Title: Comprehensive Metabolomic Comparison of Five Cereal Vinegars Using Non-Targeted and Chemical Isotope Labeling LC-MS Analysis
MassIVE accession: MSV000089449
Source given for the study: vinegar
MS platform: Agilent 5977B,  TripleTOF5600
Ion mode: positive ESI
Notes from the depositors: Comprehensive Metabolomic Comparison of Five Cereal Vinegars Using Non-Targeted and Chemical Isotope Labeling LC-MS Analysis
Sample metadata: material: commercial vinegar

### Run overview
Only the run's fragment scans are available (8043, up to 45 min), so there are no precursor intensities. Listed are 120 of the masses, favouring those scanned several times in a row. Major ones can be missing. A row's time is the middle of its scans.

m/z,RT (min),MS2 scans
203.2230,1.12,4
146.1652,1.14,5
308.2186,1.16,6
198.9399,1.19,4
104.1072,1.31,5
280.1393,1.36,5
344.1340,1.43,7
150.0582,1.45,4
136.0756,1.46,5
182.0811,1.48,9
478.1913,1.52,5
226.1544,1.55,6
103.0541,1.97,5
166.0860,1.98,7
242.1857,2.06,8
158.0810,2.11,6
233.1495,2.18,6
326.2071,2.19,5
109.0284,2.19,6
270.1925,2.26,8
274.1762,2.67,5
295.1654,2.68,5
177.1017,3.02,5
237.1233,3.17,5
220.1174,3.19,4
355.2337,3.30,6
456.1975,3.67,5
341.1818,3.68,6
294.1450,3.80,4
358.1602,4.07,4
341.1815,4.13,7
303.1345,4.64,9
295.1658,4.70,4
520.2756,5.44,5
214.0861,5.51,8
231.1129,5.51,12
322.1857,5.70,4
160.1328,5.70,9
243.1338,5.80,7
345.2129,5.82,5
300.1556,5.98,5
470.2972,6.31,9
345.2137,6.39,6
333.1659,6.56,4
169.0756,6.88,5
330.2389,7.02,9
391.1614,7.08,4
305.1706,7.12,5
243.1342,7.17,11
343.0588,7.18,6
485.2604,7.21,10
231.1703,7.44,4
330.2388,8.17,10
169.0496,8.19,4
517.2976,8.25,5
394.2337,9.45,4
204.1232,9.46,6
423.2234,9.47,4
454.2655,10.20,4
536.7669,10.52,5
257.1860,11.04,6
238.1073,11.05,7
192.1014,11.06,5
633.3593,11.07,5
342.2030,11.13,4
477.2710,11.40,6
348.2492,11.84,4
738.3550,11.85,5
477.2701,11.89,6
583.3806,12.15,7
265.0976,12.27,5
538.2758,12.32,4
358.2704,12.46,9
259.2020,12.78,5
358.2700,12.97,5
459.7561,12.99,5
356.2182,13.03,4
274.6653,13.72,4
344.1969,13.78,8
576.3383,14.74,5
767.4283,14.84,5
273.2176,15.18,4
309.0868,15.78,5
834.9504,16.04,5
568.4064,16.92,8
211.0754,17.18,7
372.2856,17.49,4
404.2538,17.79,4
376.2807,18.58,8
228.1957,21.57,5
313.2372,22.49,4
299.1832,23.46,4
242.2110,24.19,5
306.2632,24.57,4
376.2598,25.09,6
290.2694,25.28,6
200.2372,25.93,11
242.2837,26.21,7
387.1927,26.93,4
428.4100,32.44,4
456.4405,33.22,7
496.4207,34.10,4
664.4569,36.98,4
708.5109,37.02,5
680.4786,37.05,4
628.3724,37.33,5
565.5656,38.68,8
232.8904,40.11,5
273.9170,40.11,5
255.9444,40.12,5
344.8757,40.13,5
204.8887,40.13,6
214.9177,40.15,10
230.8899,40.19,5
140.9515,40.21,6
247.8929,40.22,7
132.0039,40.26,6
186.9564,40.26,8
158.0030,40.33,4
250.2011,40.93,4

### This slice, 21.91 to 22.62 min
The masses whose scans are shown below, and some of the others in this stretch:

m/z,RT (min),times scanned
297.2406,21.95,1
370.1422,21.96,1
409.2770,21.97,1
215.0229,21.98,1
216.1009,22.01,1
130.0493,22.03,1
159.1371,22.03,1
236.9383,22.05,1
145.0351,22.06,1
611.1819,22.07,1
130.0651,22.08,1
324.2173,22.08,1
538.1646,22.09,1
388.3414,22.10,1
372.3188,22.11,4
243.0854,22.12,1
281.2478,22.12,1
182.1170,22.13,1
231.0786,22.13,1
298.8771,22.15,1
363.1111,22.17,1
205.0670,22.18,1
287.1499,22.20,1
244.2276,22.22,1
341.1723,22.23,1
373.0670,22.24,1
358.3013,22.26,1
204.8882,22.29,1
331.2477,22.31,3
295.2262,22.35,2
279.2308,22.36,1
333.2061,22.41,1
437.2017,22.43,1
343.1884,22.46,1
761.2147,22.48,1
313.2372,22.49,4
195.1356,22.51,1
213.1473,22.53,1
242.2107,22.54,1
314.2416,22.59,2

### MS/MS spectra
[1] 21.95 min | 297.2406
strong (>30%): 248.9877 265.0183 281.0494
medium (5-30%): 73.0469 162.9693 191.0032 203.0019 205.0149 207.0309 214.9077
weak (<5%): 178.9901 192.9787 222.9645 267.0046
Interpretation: Tentative composition C18H33O3+. This scan alone may not settle the call. Much of the strong signal is not assigned to this ion.

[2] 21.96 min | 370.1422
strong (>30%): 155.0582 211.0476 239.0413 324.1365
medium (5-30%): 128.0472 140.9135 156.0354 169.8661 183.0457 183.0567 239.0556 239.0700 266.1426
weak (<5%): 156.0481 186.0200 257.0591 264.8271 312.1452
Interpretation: Precursor loses CH2O2 to 324.1365. Tentative formulas, best first: C16H24N3O5S+ 0.61. Top candidate: [M+H]+ of C16H23N3O5S. Assuming C16H24N3O5S+: assigned product ions: 324.1365 C15H22N3O3S+, 257.0591 C10H13N2O4S+.

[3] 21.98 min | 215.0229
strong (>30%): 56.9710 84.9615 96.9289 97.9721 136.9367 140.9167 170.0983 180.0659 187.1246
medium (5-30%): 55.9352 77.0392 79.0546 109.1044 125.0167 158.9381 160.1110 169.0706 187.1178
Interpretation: By mass alone: 79.0546 C6H7+, 77.0392 C6H5+.

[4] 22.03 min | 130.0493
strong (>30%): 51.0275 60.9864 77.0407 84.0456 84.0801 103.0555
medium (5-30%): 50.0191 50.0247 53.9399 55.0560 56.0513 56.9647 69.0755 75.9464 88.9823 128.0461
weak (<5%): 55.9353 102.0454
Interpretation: Composition C5H8NO3+; not identified further.

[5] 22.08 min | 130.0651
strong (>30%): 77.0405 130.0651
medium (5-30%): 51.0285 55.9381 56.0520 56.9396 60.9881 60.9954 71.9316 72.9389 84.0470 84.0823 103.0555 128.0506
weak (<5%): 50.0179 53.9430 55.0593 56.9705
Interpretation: Tentative composition C9H8N+.

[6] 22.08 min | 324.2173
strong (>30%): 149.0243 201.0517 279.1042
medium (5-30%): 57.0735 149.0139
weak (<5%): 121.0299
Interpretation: Composition C18H30NO4+; not identified further. This scan alone may not settle the call. Much of the strong signal is not assigned to this ion.

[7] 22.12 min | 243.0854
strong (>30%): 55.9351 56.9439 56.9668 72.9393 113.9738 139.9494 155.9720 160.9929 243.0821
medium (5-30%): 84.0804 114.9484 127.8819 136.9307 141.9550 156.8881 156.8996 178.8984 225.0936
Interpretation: By mass alone: 84.0804 C5H10N+. Commonly read as 84.0804 (lysine or pipecolate immonium), though other structures fit.

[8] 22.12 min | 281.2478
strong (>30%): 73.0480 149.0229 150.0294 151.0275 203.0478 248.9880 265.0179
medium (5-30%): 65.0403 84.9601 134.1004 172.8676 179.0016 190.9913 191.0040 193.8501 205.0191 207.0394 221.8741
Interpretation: Tentative composition C18H33O2+. The call may need more than this one scan. Much of the strong signal is not assigned to this ion.

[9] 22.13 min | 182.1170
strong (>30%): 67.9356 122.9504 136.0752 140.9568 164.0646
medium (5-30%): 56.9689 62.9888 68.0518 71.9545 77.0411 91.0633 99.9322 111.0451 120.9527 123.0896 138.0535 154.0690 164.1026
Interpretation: Ion C10H16NO2+, likely [M+H]+ of C10H15NO2; structure open. Much of the strong signal is not assigned to this ion.

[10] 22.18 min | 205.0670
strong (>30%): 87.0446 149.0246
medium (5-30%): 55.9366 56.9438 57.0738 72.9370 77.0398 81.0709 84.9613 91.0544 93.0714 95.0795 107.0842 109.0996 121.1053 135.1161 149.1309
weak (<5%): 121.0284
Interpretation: By mass alone: 91.0544 C7H7+. Commonly read as 91.0544 (benzyl or tropylium), though other structures fit.

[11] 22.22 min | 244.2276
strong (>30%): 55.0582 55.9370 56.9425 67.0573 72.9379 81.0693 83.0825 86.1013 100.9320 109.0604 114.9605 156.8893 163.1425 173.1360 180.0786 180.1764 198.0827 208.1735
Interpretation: No annotation.

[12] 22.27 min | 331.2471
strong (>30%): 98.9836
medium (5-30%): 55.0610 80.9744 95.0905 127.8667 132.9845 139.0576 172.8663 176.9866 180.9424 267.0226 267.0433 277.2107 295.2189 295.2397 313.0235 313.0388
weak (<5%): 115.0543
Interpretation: Tentative composition C18H35O5+. This ion alone may not settle the call. Much of the strong signal is not assigned to this ion.

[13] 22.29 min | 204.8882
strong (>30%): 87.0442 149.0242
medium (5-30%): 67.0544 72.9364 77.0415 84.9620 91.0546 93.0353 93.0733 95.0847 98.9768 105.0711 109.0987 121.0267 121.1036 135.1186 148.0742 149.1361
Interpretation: No annotation.

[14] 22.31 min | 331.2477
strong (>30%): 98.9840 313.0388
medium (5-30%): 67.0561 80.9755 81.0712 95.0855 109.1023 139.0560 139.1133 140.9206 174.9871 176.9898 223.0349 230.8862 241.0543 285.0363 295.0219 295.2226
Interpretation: Tentative composition C18H35O5+. This ion alone may not settle the call. Much of the strong signal is not assigned to this ion.

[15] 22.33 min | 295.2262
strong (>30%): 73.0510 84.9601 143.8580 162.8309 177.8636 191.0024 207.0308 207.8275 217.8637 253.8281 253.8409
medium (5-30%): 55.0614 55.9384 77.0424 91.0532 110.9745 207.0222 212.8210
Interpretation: Tentative composition C18H31O3+. This scan alone may not settle the call. Much of the strong signal is not assigned to this ion.

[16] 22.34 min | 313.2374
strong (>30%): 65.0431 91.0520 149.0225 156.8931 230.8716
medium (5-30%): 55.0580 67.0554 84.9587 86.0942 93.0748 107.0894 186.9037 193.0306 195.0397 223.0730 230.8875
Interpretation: Composition C18H33O4+; not identified further. This scan alone may not settle the call. Much of the strong signal is not assigned to this ion.

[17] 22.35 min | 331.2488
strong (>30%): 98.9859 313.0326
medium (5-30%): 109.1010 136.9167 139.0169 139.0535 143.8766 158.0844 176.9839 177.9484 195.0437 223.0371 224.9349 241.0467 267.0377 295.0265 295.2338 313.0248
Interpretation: By mass alone: 109.1010 C8H13+.

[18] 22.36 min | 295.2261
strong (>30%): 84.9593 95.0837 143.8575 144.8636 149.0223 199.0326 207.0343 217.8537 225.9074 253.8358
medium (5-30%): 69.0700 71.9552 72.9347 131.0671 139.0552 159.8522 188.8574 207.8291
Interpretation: Composition C18H31O3+; not identified further. This scan alone may not settle the call. Much of the strong signal is not assigned to this ion.

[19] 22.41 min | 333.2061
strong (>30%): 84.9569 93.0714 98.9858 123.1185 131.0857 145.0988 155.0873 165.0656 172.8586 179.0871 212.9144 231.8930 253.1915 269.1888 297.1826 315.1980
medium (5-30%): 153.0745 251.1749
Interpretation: By mass alone: 131.0857 C10H11+.

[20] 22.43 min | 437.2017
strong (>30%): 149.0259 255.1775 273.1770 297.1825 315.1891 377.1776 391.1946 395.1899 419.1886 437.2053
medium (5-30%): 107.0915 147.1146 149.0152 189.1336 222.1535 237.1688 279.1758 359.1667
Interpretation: No annotation.

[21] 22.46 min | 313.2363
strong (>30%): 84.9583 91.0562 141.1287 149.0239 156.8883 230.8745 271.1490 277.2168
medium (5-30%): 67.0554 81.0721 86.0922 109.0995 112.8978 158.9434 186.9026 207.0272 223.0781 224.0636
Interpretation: Tentative composition C18H33O4+. Much of the strong signal is not assigned to this ion.

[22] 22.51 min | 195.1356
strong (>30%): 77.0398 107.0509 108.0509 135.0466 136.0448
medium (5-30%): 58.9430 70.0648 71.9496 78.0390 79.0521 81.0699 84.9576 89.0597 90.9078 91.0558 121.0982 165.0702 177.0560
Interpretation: By mass alone: 89.0597 C4H9O2+.

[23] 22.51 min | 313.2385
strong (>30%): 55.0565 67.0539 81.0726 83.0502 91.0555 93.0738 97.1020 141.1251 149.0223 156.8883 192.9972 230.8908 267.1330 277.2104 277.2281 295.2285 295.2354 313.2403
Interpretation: Composition C18H33O4+; not identified further. This scan alone may not settle the call. Much of the strong signal is not assigned to this ion.

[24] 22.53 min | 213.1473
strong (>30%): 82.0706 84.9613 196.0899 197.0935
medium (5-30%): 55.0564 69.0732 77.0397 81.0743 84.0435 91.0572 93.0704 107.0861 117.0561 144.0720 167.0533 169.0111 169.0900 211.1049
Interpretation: Tentative composition C12H21O3+. This ion alone may not settle the call. Much of the strong signal is not assigned to this ion.

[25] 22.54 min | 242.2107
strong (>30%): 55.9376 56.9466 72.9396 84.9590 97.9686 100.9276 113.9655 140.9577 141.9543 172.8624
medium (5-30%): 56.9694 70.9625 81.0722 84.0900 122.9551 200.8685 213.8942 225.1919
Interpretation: Tentative composition C14H28NO2+. Much of the strong signal is not assigned to this ion.

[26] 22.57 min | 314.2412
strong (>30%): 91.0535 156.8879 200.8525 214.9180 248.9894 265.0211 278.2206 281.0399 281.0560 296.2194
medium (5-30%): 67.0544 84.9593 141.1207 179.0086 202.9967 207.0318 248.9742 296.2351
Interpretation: Precursor loses 2 H2O to 278.2206. By mass alone: 91.0535 C7H7+, 67.0544 C5H7+. Commonly read as 91.0535 (benzyl or tropylium), though other structures fit.

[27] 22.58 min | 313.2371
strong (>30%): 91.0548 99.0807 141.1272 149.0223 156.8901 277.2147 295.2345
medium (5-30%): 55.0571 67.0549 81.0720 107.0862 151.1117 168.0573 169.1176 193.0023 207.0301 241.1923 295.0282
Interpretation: Tentative composition C18H33O4+.

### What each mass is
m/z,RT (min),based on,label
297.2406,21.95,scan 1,tentatively C18H33O3+ (the spectrum may be mixed)
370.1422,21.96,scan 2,unknown
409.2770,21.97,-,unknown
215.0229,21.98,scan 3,unknown
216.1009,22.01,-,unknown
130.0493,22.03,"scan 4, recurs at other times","probably C5H8NO3+ (perhaps background, or a peak's tail)"
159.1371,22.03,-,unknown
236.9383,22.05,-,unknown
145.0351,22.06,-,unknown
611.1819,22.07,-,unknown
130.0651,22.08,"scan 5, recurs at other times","tentatively C9H8N+ (perhaps background, or a peak's tail)"
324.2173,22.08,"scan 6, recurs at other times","probably C18H30NO4+ (the spectrum may be mixed) (perhaps background, or a peak's tail)"
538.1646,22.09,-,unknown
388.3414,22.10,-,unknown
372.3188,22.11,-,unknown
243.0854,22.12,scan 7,unknown
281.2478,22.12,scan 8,tentatively C18H33O2+ (the spectrum may be mixed)
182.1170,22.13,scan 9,probably C10H15NO2 [M+H]+ (the spectrum may be mixed)
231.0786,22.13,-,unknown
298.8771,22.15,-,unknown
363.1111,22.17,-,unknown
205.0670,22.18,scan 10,unknown
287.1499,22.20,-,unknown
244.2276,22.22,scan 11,unknown
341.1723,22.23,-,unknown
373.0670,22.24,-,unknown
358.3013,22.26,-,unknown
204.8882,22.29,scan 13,unknown
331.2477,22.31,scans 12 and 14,tentatively C18H35O5+ (the spectrum may be mixed)
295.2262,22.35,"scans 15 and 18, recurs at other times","tentatively C18H31O3+ (the spectrum may be mixed) (perhaps background, or a peak's tail)"
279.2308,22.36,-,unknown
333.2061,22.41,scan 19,unknown
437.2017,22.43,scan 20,unknown
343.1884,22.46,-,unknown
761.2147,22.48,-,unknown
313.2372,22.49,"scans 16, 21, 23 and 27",probably C18H33O4+ (the spectrum may be mixed)
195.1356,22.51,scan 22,unknown
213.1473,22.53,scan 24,tentatively C12H21O3+ (the spectrum may be mixed)
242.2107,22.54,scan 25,tentatively C14H28NO2+ (the spectrum may be mixed)
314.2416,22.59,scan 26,unknown